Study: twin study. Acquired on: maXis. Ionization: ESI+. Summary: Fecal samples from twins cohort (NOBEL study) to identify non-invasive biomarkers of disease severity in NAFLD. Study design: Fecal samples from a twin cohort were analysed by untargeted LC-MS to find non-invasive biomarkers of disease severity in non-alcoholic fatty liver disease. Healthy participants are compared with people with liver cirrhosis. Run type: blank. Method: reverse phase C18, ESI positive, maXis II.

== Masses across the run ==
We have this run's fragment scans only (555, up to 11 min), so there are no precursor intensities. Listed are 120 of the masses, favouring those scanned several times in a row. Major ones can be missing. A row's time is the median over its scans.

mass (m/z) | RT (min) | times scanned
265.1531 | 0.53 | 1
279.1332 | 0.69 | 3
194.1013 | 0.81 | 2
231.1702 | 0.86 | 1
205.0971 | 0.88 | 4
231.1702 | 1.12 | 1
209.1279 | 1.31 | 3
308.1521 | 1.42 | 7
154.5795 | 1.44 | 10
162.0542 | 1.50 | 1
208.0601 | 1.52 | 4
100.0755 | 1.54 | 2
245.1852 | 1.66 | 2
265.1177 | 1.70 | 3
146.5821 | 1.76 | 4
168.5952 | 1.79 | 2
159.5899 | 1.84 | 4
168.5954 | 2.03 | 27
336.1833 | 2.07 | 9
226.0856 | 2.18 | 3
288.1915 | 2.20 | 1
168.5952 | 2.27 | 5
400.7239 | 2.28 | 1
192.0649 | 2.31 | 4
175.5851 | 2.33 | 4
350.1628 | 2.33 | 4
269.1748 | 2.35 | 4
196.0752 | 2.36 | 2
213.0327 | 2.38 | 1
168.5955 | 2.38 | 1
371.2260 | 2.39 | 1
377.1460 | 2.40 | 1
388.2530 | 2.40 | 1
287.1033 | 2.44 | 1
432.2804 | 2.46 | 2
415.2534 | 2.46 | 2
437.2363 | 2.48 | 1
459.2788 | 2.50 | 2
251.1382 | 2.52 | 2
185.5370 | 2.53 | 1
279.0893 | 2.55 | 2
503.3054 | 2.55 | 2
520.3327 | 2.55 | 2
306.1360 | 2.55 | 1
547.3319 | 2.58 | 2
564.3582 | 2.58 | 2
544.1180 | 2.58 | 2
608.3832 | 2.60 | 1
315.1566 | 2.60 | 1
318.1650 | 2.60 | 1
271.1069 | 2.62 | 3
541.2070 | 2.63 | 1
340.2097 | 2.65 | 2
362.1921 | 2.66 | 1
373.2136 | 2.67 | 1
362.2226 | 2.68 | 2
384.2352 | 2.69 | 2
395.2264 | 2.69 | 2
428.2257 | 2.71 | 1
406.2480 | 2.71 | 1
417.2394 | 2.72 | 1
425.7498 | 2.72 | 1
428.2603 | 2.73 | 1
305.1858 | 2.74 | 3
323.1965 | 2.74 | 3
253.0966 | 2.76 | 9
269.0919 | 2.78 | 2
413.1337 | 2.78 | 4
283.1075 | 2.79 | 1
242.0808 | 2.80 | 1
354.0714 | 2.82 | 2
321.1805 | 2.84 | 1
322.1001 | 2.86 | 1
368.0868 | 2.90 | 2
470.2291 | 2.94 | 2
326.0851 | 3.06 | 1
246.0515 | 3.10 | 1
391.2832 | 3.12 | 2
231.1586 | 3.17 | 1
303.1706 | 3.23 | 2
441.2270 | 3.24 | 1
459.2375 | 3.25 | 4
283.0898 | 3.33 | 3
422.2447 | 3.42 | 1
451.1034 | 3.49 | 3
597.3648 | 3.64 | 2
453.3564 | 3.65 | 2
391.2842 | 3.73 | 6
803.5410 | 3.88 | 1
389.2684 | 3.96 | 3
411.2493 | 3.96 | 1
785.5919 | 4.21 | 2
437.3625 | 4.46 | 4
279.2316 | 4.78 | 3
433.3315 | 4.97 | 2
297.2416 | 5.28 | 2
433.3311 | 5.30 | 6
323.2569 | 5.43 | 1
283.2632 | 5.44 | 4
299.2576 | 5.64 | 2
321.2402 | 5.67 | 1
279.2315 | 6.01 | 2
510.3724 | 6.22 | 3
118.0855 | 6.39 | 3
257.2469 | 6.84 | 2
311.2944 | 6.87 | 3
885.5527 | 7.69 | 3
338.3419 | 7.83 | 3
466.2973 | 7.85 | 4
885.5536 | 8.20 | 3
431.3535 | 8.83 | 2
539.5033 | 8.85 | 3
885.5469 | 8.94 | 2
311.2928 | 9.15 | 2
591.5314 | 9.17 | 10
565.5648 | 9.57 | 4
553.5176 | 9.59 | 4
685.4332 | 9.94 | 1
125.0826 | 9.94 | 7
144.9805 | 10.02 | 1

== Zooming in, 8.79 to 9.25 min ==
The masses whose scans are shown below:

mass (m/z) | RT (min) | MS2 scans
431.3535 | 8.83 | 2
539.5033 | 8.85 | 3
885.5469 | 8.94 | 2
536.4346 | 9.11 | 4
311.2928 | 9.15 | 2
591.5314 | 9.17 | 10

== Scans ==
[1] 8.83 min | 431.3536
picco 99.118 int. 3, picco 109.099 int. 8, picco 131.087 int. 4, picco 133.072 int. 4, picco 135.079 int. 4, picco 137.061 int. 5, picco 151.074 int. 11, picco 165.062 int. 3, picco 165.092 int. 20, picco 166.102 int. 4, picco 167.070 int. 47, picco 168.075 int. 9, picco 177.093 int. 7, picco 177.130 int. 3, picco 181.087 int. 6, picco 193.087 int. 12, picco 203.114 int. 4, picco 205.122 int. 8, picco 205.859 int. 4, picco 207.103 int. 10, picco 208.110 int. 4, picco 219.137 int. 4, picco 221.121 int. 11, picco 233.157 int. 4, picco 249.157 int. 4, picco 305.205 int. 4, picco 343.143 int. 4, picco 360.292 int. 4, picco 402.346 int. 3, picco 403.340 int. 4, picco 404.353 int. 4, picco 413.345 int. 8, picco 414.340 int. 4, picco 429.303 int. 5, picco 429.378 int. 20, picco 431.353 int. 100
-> Tentative composition C28H47O3+. A better scan would help confirm this.

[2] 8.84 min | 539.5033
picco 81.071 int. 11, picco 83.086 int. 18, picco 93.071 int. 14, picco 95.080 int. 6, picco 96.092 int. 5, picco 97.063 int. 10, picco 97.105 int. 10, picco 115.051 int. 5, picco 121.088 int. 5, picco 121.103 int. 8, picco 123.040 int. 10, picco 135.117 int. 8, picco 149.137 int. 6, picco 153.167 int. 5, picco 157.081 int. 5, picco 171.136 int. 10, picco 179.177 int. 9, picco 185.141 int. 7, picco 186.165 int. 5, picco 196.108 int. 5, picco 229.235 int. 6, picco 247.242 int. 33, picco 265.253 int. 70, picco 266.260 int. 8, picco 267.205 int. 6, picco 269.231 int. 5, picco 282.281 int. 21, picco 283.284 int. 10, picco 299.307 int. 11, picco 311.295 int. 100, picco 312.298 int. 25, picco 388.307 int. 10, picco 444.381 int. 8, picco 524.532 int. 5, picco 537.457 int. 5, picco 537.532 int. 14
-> Tentative composition C34H67O4+. (p = 0.89).
Peak formulas, by exact mass:
m/z 83.086 C6H11+
m/z 135.117 C10H15+
m/z 171.136 C10H19O2+
m/z 247.242 C18H31+
m/z 265.253 C18H33O+
m/z 311.295 C20H39O2+

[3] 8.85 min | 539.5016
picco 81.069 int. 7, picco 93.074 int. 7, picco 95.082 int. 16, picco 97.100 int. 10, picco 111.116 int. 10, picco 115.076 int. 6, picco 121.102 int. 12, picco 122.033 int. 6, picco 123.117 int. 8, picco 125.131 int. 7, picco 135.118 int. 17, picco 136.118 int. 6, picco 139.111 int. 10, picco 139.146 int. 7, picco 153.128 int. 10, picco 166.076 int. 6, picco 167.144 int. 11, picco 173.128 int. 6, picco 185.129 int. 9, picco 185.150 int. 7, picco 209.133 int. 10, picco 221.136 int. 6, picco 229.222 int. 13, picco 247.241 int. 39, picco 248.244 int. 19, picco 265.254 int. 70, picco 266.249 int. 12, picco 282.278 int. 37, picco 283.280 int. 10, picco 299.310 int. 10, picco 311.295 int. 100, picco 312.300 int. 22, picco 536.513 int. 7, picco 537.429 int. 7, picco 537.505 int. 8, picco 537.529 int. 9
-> Tentative composition C34H67O4+.

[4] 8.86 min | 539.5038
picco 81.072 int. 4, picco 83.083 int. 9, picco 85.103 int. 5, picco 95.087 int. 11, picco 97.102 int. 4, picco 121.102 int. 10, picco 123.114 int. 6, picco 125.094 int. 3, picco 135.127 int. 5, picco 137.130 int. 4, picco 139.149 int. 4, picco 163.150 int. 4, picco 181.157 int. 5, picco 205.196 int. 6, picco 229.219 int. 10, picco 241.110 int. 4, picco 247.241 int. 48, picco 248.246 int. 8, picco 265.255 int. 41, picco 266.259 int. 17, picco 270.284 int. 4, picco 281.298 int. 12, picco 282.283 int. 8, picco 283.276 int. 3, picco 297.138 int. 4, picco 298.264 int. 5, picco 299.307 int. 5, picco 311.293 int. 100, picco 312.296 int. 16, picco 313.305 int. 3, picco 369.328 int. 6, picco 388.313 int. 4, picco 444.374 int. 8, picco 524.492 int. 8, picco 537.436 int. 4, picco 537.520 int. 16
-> Tentative composition C34H67O4+. A better scan would help confirm this. (p = 0.79).
Peak formulas, by exact mass:
m/z 121.102 C9H13+
m/z 181.157 C12H21O+
m/z 205.196 C15H25+
m/z 247.241 C18H31+
m/z 311.293 C20H39O2+

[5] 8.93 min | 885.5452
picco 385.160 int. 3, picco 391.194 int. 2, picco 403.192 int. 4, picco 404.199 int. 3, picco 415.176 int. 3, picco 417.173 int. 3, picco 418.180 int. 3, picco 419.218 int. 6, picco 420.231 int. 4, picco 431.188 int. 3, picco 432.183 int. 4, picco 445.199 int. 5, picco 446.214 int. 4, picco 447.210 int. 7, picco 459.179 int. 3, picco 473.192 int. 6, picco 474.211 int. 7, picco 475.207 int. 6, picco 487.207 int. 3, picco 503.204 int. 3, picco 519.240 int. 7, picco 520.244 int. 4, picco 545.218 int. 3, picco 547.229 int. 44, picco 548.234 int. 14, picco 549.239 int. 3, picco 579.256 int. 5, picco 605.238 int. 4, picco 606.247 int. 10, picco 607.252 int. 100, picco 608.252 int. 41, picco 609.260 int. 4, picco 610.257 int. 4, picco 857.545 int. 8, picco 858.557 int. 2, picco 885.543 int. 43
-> C55H73N4O6+; most likely C55H72N4O6 as [M+H]+. No structure assigned. (p = 0.86). Likely class: Tetrapyrroles and derivatives.
Peak formulas, by exact mass:
m/z 447.210 C35H27+
m/z 475.207 C29H31O6+
m/z 519.240 C32H31N4O3+
m/z 547.229 C33H31N4O4+
m/z 579.256 C34H35N4O5+
m/z 605.238 C35H33N4O6+
m/z 606.247 C35H34N4O6+•
m/z 607.252 C35H35N4O6+
m/z 885.543 C55H73N4O6+ (precursor)

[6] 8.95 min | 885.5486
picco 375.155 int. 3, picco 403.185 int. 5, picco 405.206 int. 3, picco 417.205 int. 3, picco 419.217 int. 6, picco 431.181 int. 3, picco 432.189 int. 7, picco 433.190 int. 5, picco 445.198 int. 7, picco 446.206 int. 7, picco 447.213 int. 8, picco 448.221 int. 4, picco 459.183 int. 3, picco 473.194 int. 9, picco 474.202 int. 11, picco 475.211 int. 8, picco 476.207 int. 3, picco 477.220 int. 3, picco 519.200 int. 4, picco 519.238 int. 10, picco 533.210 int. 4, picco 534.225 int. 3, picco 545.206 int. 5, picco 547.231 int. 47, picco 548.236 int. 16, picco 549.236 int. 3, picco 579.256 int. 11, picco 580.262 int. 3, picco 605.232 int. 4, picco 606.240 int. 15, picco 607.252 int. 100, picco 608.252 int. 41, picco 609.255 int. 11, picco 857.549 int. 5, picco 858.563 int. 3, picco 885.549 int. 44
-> C55H73N4O6+; most likely C55H72N4O6 as [M+H]+. No structure assigned. (p = 0.85). Likely class: Tetrapyrroles and derivatives.
Peak formulas, by exact mass:
m/z 403.185 C21H27N2O6+
m/z 419.217 C22H31N2O6+
m/z 432.189 C25H26N3O4+
m/z 433.190 C29H25N2O2+
m/z 445.198 C28H29O5+
m/z 446.206 C26H28N3O4+
m/z 447.213 C28H31O5+
m/z 448.221 C26H30N3O4+
m/z 519.238 C32H31N4O3+
m/z 545.206 C34H29N2O5+
m/z 547.231 C33H31N4O4+
m/z 579.256 C34H35N4O5+
m/z 607.252 C35H35N4O6+
m/z 857.549 C54H73N4O5+ (loss of CO)
m/z 885.549 C55H73N4O6+ (precursor)

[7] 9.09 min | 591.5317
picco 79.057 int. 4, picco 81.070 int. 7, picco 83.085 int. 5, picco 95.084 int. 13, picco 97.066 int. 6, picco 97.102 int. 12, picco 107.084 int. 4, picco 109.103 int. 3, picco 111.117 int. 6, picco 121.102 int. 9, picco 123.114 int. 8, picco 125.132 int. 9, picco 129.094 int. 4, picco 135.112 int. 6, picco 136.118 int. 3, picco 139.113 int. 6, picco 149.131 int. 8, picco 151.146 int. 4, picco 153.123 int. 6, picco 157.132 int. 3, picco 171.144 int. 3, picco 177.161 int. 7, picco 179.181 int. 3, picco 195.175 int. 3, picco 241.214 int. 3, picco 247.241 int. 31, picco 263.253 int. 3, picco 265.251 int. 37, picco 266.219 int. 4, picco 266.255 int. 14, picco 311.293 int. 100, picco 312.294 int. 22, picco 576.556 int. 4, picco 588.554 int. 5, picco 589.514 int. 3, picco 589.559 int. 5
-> The ion is C38H71O4+. (p = 0.94).
Peak formulas, by exact mass:
m/z 81.070 C6H9+
m/z 83.085 C6H11+
m/z 95.084 C7H11+
m/z 97.102 C7H13+
m/z 111.117 C8H15+
m/z 125.132 C9H17+
m/z 247.241 C18H31+
m/z 265.251 C18H33O+
m/z 311.293 C20H39O2+

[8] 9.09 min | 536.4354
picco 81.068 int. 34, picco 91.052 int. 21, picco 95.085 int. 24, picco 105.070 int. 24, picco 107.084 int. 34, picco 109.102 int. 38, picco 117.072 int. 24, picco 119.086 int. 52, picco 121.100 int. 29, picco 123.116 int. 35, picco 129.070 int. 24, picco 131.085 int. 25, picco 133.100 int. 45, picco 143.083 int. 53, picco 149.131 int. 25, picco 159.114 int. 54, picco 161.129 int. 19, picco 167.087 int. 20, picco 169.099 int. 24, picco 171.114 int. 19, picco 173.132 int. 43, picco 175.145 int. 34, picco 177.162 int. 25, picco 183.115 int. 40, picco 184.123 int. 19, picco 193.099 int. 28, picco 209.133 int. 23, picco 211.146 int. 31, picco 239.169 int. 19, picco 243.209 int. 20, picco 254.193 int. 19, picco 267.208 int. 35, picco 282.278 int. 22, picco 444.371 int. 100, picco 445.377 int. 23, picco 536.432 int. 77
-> Fragments with one fitting formula: 173.132 C13H17+, 131.085 C10H11+, 129.070 C10H9+, 123.116 C9H15+, 105.070 C8H9+, 95.085 C7H11+. No formula scored well. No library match.

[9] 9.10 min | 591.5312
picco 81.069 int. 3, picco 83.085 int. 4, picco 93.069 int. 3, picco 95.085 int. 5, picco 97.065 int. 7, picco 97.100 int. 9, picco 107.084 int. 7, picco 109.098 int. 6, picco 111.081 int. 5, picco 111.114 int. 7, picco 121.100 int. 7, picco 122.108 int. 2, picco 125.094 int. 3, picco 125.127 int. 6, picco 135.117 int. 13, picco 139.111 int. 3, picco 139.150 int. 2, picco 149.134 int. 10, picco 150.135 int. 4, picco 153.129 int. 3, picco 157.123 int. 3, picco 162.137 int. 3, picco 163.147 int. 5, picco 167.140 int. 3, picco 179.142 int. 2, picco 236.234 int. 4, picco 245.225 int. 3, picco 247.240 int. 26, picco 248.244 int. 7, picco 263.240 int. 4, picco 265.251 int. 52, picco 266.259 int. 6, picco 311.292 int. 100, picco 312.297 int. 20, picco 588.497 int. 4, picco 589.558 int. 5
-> The ion is C38H71O4+. (p = 0.94). Likely class: Fatty Acyls.
Peak formulas, by exact mass:
m/z 83.085 C6H11+
m/z 95.085 C7H11+
m/z 97.065 C6H9O+
m/z 97.100 C7H13+
m/z 121.100 C9H13+
m/z 135.117 C10H15+
m/z 163.147 C12H19+
m/z 247.240 C18H31+
m/z 265.251 C18H33O+
m/z 311.292 C20H39O2+

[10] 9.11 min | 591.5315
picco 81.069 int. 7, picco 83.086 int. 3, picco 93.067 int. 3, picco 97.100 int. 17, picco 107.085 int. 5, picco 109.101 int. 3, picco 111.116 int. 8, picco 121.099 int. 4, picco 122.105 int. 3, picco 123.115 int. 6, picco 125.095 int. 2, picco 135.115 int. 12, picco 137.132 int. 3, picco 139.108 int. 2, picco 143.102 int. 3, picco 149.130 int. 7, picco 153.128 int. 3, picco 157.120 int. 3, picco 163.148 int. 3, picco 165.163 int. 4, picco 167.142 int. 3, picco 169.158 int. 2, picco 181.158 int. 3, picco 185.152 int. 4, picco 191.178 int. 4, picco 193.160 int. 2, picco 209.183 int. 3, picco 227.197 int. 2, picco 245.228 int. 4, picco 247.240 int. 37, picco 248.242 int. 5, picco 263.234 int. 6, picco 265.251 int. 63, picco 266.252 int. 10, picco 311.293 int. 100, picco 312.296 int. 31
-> The ion is C38H71O4+. (p = 0.94). Likely class: Fatty Acyls.
Peak formulas, by exact mass:
m/z 81.069 C6H9+
m/z 97.100 C7H13+
m/z 107.085 C8H11+
m/z 111.116 C8H15+
m/z 123.115 C9H15+
m/z 165.163 C12H21+
m/z 247.240 C18H31+
m/z 265.251 C18H33O+
m/z 311.293 C20H39O2+

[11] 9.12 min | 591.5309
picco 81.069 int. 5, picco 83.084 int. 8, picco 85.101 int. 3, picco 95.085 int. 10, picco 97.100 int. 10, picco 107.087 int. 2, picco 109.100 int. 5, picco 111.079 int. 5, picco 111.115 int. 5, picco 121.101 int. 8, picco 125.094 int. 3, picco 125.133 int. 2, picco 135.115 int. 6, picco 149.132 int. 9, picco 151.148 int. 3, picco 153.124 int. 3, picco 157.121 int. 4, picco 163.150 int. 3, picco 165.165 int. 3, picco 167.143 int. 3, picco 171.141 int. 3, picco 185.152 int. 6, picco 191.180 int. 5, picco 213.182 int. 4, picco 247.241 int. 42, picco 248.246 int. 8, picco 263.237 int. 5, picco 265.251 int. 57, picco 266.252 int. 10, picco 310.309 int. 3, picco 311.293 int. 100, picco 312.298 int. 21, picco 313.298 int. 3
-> The ion is C38H71O4+. (p = 0.94). Likely class: Fatty Acyls.
Peak formulas, by exact mass:
m/z 81.069 C6H9+
m/z 95.085 C7H11+
m/z 97.100 C7H13+
m/z 109.100 C8H13+
m/z 111.079 C7H11O+
m/z 121.101 C9H13+
m/z 135.115 C10H15+
m/z 149.132 C11H17+
m/z 185.152 C11H21O2+
m/z 191.180 C14H23+
m/z 247.241 C18H31+
m/z 263.237 C18H31O+
m/z 265.251 C18H33O+
m/z 311.293 C20H39O2+

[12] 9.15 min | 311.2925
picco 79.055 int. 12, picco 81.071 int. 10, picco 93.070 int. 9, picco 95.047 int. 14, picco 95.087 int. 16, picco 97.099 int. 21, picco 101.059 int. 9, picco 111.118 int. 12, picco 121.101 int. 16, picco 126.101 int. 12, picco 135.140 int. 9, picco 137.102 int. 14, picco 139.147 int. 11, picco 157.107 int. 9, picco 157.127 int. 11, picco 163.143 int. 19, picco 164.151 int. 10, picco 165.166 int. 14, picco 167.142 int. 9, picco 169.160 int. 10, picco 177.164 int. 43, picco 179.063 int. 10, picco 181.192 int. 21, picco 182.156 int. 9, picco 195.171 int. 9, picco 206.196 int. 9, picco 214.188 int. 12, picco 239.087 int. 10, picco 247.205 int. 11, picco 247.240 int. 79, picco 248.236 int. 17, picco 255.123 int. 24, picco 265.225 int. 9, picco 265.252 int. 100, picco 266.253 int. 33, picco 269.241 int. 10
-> Fragments with one fitting formula: 139.147 C10H19+, 126.101 C6H12N3+, 93.070 C7H9+, 81.071 C6H9+, 79.055 C6H7+. Formula candidates: C20H39O2+ 0.19. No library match.

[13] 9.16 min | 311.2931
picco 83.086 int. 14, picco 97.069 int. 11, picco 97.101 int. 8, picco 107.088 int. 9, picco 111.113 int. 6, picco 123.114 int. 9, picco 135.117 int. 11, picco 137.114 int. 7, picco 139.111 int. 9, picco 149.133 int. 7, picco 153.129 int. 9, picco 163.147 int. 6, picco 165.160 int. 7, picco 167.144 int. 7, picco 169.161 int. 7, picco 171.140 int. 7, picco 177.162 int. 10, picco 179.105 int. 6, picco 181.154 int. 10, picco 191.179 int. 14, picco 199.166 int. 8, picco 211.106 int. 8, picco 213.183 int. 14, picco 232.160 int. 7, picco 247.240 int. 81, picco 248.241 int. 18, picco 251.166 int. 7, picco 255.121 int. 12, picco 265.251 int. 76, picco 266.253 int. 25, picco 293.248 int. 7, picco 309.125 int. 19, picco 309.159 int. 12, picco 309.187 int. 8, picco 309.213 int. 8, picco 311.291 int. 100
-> Neutral losses: C2H6O to 265.251. Fragments with one fitting formula: 97.101 C7H13+, 83.086 C6H11+. No formula scored well. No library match.

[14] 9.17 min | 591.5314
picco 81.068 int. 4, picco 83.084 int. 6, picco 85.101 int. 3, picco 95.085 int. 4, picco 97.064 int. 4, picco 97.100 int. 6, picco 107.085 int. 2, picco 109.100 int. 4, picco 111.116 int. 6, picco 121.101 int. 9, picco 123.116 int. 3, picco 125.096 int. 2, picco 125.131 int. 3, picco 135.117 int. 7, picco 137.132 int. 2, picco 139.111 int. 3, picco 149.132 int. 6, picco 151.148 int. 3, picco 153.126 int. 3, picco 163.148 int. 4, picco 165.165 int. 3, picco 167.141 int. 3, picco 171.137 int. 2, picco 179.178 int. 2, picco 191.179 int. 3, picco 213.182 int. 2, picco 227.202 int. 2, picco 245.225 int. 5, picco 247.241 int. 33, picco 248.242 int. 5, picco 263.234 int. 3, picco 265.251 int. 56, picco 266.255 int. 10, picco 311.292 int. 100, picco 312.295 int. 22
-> The ion is C38H71O4+. (p = 0.94). Likely class: Fatty Acyls.
Peak formulas, by exact mass:
m/z 83.084 C6H11+
m/z 97.064 C6H9O+
m/z 97.100 C7H13+
m/z 109.100 C8H13+
m/z 111.116 C8H15+
m/z 121.101 C9H13+
m/z 135.117 C10H15+
m/z 149.132 C11H17+
m/z 163.148 C12H19+
m/z 245.225 C18H29+
m/z 247.241 C18H31+
m/z 265.251 C18H33O+
m/z 311.292 C20H39O2+

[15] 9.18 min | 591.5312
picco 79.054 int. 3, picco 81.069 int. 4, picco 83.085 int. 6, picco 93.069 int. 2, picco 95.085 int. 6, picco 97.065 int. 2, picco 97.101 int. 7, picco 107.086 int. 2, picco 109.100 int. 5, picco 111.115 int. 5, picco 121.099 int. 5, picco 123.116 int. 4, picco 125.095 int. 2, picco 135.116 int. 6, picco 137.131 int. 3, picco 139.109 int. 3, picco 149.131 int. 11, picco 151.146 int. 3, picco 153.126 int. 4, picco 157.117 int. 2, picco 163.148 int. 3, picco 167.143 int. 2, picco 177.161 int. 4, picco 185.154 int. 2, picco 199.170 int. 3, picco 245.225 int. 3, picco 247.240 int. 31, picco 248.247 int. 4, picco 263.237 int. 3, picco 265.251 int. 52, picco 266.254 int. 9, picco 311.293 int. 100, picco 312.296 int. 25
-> The ion is C38H71O4+. (p = 0.94). Likely class: Fatty Acyls.
Peak formulas, by exact mass:
m/z 83.085 C6H11+
m/z 95.085 C7H11+
m/z 97.101 C7H13+
m/z 123.116 C9H15+
m/z 135.116 C10H15+
m/z 149.131 C11H17+
m/z 247.240 C18H31+
m/z 265.251 C18H33O+
m/z 311.293 C20H39O2+

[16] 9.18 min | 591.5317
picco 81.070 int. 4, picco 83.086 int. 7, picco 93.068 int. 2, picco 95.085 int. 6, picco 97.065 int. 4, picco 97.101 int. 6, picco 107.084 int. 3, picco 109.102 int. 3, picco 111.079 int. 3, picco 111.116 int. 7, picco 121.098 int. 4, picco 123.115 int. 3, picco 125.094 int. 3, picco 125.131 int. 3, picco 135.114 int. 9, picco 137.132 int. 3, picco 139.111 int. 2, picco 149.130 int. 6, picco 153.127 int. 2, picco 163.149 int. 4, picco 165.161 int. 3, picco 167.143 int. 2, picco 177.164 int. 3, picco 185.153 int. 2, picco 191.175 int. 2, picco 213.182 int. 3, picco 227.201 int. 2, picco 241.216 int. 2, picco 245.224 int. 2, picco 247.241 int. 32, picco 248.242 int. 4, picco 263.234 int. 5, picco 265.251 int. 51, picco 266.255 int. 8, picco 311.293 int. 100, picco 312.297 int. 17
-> The ion is C38H71O4+. (p = 0.94). Likely class: Fatty Acyls.
Peak formulas, by exact mass:
m/z 83.086 C6H11+
m/z 95.085 C7H11+
m/z 97.101 C7H13+
m/z 111.116 C8H15+
m/z 247.241 C18H31+
m/z 263.234 C18H31O+
m/z 265.251 C18H33O+
m/z 311.293 C20H39O2+

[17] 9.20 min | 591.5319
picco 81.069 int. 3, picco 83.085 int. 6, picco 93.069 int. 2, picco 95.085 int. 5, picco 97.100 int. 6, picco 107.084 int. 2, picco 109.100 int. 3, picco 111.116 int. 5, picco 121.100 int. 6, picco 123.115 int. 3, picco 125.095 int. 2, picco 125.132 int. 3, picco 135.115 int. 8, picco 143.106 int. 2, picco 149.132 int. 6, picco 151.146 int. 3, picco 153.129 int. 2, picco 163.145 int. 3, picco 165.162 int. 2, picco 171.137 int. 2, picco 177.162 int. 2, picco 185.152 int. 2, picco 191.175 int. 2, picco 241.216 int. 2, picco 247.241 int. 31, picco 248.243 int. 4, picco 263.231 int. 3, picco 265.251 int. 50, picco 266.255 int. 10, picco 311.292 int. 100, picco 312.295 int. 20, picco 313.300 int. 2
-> The ion is C38H71O4+. (p = 0.94). Likely class: Fatty Acyls.
Peak formulas, by exact mass:
m/z 83.085 C6H11+
m/z 95.085 C7H11+
m/z 97.100 C7H13+
m/z 111.116 C8H15+
m/z 121.100 C9H13+
m/z 135.115 C10H15+
m/z 149.132 C11H17+
m/z 247.241 C18H31+
m/z 265.251 C18H33O+
m/z 311.292 C20H39O2+

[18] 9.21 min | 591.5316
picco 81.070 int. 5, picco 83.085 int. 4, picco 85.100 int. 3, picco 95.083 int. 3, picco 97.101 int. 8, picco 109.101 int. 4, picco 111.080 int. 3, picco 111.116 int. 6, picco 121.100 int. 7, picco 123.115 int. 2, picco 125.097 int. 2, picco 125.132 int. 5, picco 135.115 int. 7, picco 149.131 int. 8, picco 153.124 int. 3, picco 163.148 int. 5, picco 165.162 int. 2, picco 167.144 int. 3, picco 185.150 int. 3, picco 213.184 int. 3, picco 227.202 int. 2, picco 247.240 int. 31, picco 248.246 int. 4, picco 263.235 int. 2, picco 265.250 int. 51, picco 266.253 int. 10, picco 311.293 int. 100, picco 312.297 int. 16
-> The ion is C38H71O4+. (p = 0.94). Likely class: Fatty Acyls.
Peak formulas, by exact mass:
m/z 81.070 C6H9+
m/z 97.101 C7H13+
m/z 111.116 C8H15+
m/z 121.100 C9H13+
m/z 125.132 C9H17+
m/z 149.131 C11H17+
m/z 163.148 C12H19+
m/z 247.240 C18H31+
m/z 265.250 C18H33O+
m/z 311.293 C20H39O2+

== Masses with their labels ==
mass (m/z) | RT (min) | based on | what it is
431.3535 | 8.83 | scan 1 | tentatively C28H47O3+
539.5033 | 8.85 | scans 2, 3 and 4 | tentatively C34H67O4+
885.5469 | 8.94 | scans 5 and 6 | probably C55H72N4O6 [M+H]+
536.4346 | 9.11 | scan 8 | unknown
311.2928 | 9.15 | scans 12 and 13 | unknown
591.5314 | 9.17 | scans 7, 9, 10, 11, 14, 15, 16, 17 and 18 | C38H71O4+